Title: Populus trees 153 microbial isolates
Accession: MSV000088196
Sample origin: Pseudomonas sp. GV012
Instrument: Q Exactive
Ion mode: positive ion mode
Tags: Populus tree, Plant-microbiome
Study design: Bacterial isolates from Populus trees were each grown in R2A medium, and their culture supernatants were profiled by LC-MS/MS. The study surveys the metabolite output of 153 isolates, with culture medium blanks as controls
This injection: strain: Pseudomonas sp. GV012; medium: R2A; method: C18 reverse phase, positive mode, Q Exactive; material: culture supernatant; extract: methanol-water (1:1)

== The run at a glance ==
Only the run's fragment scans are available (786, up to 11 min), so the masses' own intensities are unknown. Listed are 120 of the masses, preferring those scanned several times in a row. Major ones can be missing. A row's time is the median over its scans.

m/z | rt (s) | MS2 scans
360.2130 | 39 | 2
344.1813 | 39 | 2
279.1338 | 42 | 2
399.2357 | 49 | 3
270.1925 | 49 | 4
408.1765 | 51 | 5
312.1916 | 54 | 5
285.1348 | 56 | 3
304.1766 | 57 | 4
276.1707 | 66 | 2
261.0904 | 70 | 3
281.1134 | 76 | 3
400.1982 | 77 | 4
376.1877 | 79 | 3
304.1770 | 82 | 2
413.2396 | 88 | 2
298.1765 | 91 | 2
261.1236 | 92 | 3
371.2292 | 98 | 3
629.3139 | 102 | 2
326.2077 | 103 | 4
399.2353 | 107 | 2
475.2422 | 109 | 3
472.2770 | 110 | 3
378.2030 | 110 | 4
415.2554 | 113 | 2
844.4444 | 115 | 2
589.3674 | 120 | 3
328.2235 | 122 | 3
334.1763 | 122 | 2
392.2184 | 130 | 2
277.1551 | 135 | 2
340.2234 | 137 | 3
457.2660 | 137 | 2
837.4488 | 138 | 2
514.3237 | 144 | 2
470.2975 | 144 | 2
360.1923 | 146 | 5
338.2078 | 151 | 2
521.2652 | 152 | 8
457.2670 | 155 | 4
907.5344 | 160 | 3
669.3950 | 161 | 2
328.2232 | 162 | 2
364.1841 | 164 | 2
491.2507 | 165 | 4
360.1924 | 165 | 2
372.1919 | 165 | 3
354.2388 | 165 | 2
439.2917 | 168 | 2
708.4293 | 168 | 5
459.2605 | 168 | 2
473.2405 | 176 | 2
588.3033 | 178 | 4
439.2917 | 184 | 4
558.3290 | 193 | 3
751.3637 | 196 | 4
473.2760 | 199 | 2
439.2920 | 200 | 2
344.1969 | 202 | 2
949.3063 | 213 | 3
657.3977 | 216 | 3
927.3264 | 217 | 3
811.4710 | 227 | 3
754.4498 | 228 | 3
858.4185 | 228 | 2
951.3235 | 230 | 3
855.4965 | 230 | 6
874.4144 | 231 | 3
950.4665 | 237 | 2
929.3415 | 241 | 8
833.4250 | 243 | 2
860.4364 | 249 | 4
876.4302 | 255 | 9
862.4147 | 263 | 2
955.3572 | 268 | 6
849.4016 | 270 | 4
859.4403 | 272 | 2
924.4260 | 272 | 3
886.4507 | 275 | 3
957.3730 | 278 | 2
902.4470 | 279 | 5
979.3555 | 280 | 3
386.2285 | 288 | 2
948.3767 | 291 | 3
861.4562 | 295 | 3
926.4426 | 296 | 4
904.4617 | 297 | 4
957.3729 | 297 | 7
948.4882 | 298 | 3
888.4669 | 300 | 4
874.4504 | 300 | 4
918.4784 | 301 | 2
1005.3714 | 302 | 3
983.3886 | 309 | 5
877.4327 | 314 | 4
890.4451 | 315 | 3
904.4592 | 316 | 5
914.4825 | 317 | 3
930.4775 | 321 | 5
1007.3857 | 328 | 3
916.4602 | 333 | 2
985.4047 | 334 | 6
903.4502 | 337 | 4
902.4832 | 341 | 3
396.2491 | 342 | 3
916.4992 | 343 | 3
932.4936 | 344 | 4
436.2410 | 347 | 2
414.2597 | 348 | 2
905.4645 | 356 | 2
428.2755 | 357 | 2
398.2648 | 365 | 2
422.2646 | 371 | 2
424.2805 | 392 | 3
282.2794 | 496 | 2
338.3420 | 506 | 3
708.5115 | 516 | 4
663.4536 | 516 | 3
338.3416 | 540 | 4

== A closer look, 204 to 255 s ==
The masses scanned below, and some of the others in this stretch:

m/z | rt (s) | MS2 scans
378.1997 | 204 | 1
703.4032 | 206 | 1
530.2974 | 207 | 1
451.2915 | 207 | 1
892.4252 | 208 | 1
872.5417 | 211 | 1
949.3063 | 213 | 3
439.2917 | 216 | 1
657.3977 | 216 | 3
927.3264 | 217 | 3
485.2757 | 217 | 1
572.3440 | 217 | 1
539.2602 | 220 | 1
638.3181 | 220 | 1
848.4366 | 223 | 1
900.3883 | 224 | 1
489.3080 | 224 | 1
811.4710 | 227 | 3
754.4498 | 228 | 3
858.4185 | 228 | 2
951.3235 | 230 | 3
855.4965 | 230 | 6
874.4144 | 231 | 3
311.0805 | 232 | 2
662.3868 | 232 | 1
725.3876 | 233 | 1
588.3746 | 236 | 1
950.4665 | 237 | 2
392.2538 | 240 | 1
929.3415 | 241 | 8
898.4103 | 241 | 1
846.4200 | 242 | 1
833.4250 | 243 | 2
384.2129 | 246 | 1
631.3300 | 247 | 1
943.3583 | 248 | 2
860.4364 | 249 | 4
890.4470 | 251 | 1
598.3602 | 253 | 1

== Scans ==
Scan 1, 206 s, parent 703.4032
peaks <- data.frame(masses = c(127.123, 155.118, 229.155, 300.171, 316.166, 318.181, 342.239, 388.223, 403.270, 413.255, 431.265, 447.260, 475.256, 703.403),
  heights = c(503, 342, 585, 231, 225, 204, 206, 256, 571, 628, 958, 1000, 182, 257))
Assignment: Low-mass fragments fit 155.118 C8H15N2O+, 127.123 C7H15N2+.

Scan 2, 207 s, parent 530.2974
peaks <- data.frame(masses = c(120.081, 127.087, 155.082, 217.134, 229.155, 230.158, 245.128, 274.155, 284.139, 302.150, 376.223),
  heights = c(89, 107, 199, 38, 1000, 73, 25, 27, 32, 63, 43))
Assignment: Likely formula C27H39N5O6 ([M+H]+, ion C27H40N5O6+). Class: Polypeptides.
Peaks:
120.081 C8H10N+
127.087 C6H11N2O+
155.082 C7H11N2O2+
229.155 C11H21N2O3+
302.150 C16H20N3O3+
376.223 C20H30N3O4+
Ranked candidates for C27H39N5O6 [M+H]+:
CCC(C)C(NC(=O)C1CCCN1C(=O)C(Cc1ccccc1)NC(=O)C1CCCN1C(=O)CN)C(=O)O: 0.49
CC(C)CC(NC(=O)C1CCCN1C(=O)C(Cc1ccccc1)NC(=O)C1CCCN1C(=O)CN)C(=O)O: 0.21
other: 0.30

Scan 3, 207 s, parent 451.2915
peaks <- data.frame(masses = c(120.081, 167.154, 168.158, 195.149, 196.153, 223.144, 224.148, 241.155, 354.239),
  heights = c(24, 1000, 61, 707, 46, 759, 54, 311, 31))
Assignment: Best ion formula, uncertain: C23H39N4O5+.
Peaks:
167.154 C10H19N2+
195.149 C11H19N2O+
223.144 C12H19N2O2+
241.155 C12H21N2O3+

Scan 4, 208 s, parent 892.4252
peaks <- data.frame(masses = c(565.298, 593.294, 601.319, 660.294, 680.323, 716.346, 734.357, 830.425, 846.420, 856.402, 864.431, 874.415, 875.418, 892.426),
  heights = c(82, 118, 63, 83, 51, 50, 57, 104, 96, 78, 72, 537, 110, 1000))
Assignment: Precursor loses H2O to 874.415, CO to 864.431, 2 H2O to 856.402, CH2O2 to 846.420.

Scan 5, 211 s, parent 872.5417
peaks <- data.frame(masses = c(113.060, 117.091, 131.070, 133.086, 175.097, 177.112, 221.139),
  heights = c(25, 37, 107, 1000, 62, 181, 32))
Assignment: Likely formula C38H78O20 ([M+NH4]+, ion C38H82NO20+). Class: Organooxygen compounds.
Peaks:
131.070 C6H11O3+
133.086 C6H13O3+
175.097 C8H15O4+
177.112 C8H17O4+
Ranked candidates for C38H78O20 [M+NH4]+:
OCCOCCOCCOCCOCCOCCOCCOCCOCCOCCOCCOCCOCCOCCOCCOCCOCCOCCOCCO: 0.47
other: 0.53

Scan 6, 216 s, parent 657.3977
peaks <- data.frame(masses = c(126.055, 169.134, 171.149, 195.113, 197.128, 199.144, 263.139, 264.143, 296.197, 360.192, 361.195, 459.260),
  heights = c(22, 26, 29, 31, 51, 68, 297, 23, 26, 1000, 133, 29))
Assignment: [M+H]+ of C34H52N6O7; probably CC(C)C(N)C(=O)NC(C(=O)NC(C(=O)N1CCCC1C(=O)N1CCCC1C(=O)NC(Cc1ccccc1)C(=O)O)C(C)C)C(C)C or a near isomer. Class: Polypeptides.
Peaks:
197.128 C10H17N2O2+
199.144 C10H19N2O2+
263.139 C14H19N2O3+
360.192 C19H26N3O4+

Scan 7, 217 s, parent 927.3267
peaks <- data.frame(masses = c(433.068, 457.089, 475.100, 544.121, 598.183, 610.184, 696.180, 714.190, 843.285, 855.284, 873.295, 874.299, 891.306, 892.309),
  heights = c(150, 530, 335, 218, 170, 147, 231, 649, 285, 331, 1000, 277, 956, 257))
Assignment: Precursor loses 2 H2O to 891.306, 3 H2O to 873.295.

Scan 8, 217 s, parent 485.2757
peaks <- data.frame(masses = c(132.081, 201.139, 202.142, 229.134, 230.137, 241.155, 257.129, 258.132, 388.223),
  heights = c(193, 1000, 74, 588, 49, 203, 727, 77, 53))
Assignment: Likely formula C26H36N4O5 ([M+H]+, ion C26H37N4O5+). Class: Carboxylic acids and derivatives.
Peaks:
132.081 C9H10N+
201.139 C13H17N2+
229.134 C14H17N2O+
241.155 C12H21N2O3+
257.129 C15H17N2O2+
388.223 C21H30N3O4+

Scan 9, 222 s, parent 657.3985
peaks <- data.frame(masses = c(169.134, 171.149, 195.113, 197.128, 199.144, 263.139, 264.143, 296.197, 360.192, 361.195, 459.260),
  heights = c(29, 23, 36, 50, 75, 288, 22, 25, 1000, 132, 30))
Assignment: [M+H]+ of C34H52N6O7; probably CC(C)C(N)C(=O)NC(C(=O)NC(C(=O)N1CCCC1C(=O)N1CCCC1C(=O)NC(Cc1ccccc1)C(=O)O)C(C)C)C(C)C or a near isomer. Class: Polypeptides.
Peaks:
197.128 C10H17N2O2+
199.144 C10H19N2O2+
263.139 C14H19N2O3+
360.192 C19H26N3O4+

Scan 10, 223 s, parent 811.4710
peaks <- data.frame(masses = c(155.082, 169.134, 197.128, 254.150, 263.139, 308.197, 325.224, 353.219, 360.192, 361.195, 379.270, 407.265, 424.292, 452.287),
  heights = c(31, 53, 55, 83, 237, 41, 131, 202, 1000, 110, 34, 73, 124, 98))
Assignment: Best ion formula, uncertain: C41H63N8O9+.
Peaks:
169.134 C9H17N2O+
197.128 C10H17N2O2+
254.150 C12H20N3O3+
263.139 C14H19N2O3+
308.197 C16H26N3O3+
360.192 C19H26N3O4+

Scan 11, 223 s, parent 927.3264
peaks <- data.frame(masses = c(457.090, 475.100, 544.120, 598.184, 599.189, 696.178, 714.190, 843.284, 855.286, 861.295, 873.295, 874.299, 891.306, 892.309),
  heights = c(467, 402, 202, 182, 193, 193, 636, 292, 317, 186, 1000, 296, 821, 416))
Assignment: Precursor loses 2 H2O to 891.306, 3 H2O to 873.295.

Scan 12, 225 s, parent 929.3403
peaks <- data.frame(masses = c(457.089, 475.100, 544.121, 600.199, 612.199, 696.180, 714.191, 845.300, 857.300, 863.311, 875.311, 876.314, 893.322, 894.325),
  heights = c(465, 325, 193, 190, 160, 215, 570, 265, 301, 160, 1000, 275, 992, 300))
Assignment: Precursor loses 2 H2O to 893.322, 3 H2O to 875.311.

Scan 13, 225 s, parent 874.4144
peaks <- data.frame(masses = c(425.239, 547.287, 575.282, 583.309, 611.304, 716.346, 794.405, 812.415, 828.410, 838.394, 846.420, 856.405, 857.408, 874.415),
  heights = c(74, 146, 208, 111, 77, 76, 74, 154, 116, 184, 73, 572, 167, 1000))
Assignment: Precursor loses H2O to 856.405, CO to 846.420, 2 H2O to 838.394, CH2O2 to 828.410.

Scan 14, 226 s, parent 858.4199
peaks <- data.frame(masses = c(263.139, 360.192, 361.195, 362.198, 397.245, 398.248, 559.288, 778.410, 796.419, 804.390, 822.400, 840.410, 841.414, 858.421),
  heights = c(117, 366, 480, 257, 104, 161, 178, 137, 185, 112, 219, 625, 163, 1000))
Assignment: Precursor loses H2O to 840.410, 2 H2O to 822.400, 3 H2O to 804.390.

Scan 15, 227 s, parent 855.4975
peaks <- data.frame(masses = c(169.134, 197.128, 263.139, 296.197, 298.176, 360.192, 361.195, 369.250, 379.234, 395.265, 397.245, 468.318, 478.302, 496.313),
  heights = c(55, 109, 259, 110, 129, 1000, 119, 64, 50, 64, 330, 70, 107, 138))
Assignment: [M+H]+ of C43H66N8O10; a weak lead is CC(C)C(NC(=O)C(NC(=O)C1CCCN1C(=O)C(N)C(C)O)C(C)C)C(=O)NC(C(=O)N1CCCC1C(=O)N1CCCC1C(=O)NC(Cc1ccccc1)C(=O)O)C(C)C or something close to it. Class: Polypeptides.
Peaks:
169.134 C9H17N2O+
197.128 C10H17N2O2+
263.139 C14H19N2O3+
296.197 C15H26N3O3+
298.176 C14H24N3O4+
360.192 C19H26N3O4+

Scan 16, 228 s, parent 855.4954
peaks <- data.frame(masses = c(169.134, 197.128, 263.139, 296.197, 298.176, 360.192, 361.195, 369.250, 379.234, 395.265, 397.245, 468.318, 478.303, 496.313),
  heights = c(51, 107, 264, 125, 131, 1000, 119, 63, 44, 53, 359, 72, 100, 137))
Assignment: [M+H]+ of C43H66N8O10; a weak lead is CC(C)C(NC(=O)C(NC(=O)C1CCCN1C(=O)C(N)C(C)O)C(C)C)C(=O)NC(C(=O)N1CCCC1C(=O)N1CCCC1C(=O)NC(Cc1ccccc1)C(=O)O)C(C)C or something close to it. Class: Polypeptides.
Peaks:
169.134 C9H17N2O+
197.128 C10H17N2O2+
263.139 C14H19N2O3+
296.197 C15H26N3O3+
298.176 C14H24N3O4+
360.192 C19H26N3O4+

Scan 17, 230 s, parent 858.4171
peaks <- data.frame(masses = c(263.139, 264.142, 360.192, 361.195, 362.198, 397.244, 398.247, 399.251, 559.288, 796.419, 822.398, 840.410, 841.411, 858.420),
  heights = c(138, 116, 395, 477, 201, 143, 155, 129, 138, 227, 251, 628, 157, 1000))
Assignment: Precursor loses 2 H2O to 822.398.

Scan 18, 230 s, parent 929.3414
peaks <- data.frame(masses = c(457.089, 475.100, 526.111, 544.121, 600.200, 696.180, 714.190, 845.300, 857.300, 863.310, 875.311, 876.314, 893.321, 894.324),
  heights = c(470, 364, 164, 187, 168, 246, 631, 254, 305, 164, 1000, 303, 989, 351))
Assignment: Precursor loses 2 H2O to 893.321, 3 H2O to 875.311.

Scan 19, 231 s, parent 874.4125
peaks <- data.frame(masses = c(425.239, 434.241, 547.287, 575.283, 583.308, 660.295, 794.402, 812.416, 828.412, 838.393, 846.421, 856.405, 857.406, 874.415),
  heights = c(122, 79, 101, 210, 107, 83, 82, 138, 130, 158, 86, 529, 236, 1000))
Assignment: Precursor loses 2 H2O to 838.393.

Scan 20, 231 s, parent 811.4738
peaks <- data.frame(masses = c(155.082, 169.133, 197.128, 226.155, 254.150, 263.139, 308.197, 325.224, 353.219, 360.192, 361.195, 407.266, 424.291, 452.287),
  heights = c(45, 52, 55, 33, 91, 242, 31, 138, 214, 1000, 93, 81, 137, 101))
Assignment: Best ion formula, uncertain: C41H63N8O9+.
Peaks:
155.082 C7H11N2O2+
169.133 C9H17N2O+
197.128 C10H17N2O2+
254.150 C12H20N3O3+
263.139 C14H19N2O3+

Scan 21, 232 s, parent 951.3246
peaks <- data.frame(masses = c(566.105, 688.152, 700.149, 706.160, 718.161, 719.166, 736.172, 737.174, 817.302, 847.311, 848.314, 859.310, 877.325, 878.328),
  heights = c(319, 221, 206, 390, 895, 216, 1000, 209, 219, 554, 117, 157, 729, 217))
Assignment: Precursor loses C2H2O3 to 877.325.

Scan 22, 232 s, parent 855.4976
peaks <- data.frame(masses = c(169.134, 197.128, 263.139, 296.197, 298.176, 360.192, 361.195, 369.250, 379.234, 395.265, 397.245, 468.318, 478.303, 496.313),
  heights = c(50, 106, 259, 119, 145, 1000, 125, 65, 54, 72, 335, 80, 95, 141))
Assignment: [M+H]+ of C43H66N8O10; a weak lead is CC(C)C(NC(=O)C(NC(=O)C1CCCN1C(=O)C(N)C(C)O)C(C)C)C(=O)NC(C(=O)N1CCCC1C(=O)N1CCCC1C(=O)NC(Cc1ccccc1)C(=O)O)C(C)C or something close to it. Class: Polypeptides.
Peaks:
169.134 C9H17N2O+
197.128 C10H17N2O2+
263.139 C14H19N2O3+
296.197 C15H26N3O3+
298.176 C14H24N3O4+

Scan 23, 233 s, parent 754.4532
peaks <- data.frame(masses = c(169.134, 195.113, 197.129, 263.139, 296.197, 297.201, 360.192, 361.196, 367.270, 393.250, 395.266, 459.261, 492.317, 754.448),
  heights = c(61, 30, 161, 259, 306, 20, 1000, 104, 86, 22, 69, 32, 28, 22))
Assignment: Likely formula C39H59N7O8 ([M+H]+, ion C39H60N7O8+). Class: Polypeptides.
Peaks:
169.134 C9H17N2O+
197.129 C10H17N2O2+
263.139 C14H19N2O3+
296.197 C15H26N3O3+
360.192 C19H26N3O4+
754.448 C39H60N7O8+ precursor
Ranked candidates for C39H59N7O8 [M+H]+:
CC(C)C(N)C(=O)N1CCCC1C(=O)NC(C(=O)NC(C(=O)N1CCCC1C(=O)N1CCCC1C(=O)NC(Cc1ccccc1)C(=O)O)C(C)C)C(C)C (in silico): 0.12
other: 0.88

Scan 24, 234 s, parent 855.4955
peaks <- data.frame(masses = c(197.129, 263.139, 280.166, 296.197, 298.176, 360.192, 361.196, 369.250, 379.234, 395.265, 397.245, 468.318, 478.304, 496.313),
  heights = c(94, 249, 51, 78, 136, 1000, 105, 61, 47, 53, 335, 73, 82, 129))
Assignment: [M+H]+ of C43H66N8O10; a weak lead is CC(C)C(NC(=O)C(NC(=O)C1CCCN1C(=O)C(N)C(C)O)C(C)C)C(=O)NC(C(=O)N1CCCC1C(=O)N1CCCC1C(=O)NC(Cc1ccccc1)C(=O)O)C(C)C or something close to it. Class: Polypeptides.
Peaks:
197.129 C10H17N2O2+
263.139 C14H19N2O3+
280.166 C14H22N3O3+
296.197 C15H26N3O3+
298.176 C14H24N3O4+
478.304 C24H40N5O5+

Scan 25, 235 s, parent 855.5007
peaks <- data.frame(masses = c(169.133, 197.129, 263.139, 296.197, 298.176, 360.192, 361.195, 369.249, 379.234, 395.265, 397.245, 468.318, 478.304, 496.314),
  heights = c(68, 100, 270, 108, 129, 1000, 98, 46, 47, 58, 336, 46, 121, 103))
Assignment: [M+H]+ of C43H66N8O10; a weak lead is CC(C)C(NC(=O)C(NC(=O)C1CCCN1C(=O)C(N)C(C)O)C(C)C)C(=O)NC(C(=O)N1CCCC1C(=O)N1CCCC1C(=O)NC(Cc1ccccc1)C(=O)O)C(C)C or something close to it. Class: Polypeptides.
Peaks:
169.133 C9H17N2O+
197.129 C10H17N2O2+
263.139 C14H19N2O3+
296.197 C15H26N3O3+
298.176 C14H24N3O4+
478.304 C24H40N5O5+

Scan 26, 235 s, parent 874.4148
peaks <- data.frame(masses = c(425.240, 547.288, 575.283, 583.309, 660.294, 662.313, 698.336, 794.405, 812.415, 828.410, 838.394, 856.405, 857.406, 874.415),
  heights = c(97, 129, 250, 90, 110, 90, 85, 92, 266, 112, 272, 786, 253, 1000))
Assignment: Precursor loses H2O to 856.405, 2 H2O to 838.394, CH2O2 to 828.410.

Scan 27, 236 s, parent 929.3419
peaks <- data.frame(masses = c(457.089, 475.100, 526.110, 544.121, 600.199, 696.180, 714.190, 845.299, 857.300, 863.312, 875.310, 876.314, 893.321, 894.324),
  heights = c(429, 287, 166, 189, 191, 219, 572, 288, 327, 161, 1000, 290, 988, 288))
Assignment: Precursor loses 2 H2O to 893.321, 3 H2O to 875.310.

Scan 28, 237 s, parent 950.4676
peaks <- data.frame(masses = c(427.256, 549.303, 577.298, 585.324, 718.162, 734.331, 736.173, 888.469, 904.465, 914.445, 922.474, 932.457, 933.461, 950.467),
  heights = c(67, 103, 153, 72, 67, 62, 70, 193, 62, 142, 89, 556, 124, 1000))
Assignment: Precursor loses H2O to 932.457, CO to 922.474, 2 H2O to 914.445, CH2O2 to 904.465.

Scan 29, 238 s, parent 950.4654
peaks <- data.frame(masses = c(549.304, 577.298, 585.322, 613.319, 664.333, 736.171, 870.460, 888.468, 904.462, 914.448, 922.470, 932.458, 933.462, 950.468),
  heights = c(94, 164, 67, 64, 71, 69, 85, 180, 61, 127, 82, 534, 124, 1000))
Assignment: Precursor loses CO to 922.470, CH2O2 to 904.462.

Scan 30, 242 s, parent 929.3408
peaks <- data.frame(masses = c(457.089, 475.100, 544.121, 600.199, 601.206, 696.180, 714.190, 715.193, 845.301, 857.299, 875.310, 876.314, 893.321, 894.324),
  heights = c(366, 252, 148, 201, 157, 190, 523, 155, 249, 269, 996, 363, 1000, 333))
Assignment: Precursor loses 2 H2O to 893.321, 3 H2O to 875.310.

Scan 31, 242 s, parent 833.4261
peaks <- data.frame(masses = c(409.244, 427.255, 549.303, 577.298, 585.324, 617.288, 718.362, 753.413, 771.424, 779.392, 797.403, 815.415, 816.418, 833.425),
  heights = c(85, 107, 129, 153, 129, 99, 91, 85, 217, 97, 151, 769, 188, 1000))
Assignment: Precursor loses H2O to 815.415, 2 H2O to 797.403.

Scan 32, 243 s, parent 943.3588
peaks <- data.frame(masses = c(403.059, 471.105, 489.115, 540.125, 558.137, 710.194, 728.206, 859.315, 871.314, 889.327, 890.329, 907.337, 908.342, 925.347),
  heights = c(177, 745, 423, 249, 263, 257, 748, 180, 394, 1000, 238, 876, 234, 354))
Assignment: Precursor loses H2O to 925.347, 2 H2O to 907.337, 3 H2O to 889.327.

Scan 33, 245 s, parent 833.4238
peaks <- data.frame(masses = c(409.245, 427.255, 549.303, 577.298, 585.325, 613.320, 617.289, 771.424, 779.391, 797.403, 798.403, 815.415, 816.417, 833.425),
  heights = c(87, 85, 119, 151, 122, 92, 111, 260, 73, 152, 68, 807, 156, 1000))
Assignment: Precursor loses H2O to 815.415, 2 H2O to 797.403.

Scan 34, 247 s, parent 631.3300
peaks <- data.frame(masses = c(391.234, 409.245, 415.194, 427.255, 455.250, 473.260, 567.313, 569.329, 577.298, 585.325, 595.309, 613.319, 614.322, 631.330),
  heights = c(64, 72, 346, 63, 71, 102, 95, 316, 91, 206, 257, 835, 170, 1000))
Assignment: Precursor loses H2O to 613.319, 2 H2O to 595.309, CH2O2 to 585.325, CH2O2 + H2O to 567.313. Candidate ion formulas, none certain: C36H44FN4O5+, score 0.66. If right, neutral C36H43FN4O5, [M+H]+. If C36H44FN4O5+: assigned ions: 613.319 C36H42FN4O4+, 595.309 C36H40FN4O3+, 585.325 C35H42FN4O3+, 577.298 C36H38FN4O2+, 569.329 C35H42FN4O2+, 567.313 C35H40FN4O2+, 427.255 C29H32FN2+, 415.194 C25H24FN4O+, 409.245 C20H33N4O5+.

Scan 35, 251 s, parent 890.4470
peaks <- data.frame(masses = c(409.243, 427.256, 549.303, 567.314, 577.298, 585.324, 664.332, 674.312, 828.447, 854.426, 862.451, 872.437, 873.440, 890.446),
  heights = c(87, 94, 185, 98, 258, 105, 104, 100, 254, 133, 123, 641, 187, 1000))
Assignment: Precursor loses H2O to 872.437, CO to 862.451, 2 H2O to 854.426.

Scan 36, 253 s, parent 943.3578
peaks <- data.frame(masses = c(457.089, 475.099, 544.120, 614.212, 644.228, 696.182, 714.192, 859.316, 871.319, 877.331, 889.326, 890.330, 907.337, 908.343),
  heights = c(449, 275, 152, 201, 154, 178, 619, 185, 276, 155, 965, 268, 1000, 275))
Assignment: Precursor loses 2 H2O to 907.337, 3 H2O to 889.326.

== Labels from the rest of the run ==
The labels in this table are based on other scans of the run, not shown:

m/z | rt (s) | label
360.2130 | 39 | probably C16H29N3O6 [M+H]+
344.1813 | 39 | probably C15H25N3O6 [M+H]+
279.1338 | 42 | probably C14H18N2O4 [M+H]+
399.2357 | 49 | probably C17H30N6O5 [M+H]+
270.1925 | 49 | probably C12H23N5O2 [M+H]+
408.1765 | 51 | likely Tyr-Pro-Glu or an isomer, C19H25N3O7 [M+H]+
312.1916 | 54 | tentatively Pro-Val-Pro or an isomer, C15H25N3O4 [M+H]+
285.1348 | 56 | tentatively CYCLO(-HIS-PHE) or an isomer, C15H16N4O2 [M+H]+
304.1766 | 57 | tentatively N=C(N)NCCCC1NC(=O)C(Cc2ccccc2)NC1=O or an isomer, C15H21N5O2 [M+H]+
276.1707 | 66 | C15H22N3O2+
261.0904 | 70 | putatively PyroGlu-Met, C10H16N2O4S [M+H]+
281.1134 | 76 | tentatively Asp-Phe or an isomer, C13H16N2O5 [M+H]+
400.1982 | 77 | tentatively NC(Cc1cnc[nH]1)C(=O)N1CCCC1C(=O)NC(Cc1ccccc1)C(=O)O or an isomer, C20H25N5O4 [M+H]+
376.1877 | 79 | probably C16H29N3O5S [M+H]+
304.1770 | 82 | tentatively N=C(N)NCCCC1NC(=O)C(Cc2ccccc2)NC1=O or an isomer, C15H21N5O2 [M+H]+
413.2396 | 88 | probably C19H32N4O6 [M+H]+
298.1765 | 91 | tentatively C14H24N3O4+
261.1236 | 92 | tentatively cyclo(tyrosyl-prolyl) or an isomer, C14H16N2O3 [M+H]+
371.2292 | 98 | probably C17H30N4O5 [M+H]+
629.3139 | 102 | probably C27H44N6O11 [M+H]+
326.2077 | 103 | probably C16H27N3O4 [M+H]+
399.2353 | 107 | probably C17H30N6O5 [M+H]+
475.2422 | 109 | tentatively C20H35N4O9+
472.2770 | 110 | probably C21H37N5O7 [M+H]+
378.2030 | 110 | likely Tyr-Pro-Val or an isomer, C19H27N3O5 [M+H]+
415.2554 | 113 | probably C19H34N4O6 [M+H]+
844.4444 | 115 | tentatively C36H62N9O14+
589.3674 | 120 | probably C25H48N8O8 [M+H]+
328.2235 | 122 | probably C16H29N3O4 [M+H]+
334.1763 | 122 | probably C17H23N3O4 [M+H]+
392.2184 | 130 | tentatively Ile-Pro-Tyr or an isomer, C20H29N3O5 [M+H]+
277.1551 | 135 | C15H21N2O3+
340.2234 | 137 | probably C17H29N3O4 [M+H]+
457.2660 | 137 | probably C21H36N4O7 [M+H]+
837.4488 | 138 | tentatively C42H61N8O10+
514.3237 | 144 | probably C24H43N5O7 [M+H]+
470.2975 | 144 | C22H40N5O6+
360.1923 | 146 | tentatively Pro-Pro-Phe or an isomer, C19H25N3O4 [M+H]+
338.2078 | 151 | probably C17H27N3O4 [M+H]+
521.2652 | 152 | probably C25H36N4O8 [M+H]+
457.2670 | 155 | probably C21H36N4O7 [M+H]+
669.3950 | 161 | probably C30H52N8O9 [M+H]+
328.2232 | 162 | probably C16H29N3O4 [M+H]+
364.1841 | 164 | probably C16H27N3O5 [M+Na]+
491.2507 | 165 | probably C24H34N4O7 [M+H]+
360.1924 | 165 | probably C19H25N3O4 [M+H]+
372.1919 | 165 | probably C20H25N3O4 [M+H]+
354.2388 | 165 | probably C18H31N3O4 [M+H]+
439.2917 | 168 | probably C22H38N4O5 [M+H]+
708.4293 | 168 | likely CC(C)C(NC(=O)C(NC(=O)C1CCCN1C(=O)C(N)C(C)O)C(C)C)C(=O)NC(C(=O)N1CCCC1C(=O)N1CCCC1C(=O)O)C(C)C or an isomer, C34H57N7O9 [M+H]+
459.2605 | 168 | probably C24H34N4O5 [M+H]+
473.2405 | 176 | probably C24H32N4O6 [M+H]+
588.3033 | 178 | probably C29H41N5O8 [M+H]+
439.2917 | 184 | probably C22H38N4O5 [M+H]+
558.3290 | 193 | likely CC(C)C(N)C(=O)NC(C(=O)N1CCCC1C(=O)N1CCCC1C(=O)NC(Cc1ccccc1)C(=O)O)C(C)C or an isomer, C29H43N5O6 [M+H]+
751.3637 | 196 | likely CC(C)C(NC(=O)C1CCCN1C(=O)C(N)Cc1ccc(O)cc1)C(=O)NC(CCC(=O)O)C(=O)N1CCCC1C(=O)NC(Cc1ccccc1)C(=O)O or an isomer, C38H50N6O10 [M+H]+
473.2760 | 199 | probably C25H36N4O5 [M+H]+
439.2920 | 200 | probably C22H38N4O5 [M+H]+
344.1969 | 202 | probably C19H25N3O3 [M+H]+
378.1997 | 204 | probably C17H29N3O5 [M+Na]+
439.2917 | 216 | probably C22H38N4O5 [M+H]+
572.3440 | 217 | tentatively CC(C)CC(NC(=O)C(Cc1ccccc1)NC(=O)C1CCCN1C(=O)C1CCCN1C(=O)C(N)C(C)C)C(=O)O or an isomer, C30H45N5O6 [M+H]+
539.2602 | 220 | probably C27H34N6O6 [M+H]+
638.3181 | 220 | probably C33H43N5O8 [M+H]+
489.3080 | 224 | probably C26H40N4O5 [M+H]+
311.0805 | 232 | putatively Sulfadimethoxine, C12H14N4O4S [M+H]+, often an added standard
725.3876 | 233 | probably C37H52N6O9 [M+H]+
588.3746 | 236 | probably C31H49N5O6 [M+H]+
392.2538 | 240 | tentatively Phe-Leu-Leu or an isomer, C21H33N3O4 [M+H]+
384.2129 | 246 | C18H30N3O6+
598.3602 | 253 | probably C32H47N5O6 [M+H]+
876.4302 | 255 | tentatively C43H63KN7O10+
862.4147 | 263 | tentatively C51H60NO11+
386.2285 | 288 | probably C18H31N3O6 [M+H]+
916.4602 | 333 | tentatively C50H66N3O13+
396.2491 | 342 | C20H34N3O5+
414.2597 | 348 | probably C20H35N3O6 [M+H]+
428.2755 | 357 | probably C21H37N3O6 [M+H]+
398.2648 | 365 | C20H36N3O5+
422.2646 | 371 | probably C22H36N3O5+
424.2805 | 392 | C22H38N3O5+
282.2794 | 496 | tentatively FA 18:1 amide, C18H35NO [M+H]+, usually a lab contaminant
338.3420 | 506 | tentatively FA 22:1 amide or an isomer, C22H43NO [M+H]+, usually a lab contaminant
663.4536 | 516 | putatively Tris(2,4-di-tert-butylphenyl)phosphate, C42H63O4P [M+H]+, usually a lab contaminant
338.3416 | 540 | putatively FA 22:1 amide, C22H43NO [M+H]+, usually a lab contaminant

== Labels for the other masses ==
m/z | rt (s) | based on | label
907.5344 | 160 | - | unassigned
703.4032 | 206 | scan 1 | unassigned
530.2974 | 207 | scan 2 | probably C27H39N5O6 [M+H]+
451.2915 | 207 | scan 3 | tentatively C23H39N4O5+
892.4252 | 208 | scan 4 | unassigned
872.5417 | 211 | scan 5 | probably C38H78O20 [M+NH4]+
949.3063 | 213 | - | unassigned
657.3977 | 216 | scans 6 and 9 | likely CC(C)C(N)C(=O)NC(C(=O)NC(C(=O)N1CCCC1C(=O)N1CCCC1C(=O)NC(Cc1ccccc1)C(=O)O)C(C)C)C(C)C or an isomer, C34H52N6O7 [M+H]+
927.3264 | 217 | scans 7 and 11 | unassigned
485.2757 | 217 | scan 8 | probably C26H36N4O5 [M+H]+
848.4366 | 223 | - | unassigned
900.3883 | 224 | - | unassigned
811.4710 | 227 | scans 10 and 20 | tentatively C41H63N8O9+
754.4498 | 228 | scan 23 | probably C39H59N7O8 [M+H]+
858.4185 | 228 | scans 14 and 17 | unassigned
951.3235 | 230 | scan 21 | unassigned
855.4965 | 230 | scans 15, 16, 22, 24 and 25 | tentatively CC(C)C(NC(=O)C(NC(=O)C1CCCN1C(=O)C(N)C(C)O)C(C)C)C(=O)NC(C(=O)N1CCCC1C(=O)N1CCCC1C(=O)NC(Cc1ccccc1)C(=O)O)C(C)C or an isomer, C43H66N8O10 [M+H]+
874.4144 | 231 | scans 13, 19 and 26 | unassigned
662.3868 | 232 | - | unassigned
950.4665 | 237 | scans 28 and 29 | unassigned
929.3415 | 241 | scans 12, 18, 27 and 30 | unassigned
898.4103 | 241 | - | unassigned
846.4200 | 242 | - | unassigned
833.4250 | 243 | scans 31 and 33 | unassigned
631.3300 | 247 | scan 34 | unassigned
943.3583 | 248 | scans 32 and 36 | unassigned
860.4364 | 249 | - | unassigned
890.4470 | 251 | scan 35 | unassigned
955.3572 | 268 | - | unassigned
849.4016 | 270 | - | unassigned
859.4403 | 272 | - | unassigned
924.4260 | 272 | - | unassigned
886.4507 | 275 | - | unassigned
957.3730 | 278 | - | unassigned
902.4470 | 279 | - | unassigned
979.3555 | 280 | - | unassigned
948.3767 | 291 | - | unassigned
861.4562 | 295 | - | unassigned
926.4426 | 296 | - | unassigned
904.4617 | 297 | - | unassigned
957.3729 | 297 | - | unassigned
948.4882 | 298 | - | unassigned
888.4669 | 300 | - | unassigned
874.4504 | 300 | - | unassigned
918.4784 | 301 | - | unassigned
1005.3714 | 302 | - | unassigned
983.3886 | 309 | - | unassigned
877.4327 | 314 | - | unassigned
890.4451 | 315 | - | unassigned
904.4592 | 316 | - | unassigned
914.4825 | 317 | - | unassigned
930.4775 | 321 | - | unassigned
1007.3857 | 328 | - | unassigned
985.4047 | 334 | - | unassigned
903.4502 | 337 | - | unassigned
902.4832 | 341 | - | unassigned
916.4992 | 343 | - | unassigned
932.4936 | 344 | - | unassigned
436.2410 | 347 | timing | probably [M+Na]+ of the molecule that gives 414.2597 (C20H35N3O6)
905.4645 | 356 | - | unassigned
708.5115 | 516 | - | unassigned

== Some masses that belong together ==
- At 348 s, 2 masses probably come from one molecule, C20H35N3O6: 414.2597 [M+H]+ and 436.2410 [M+Na]+.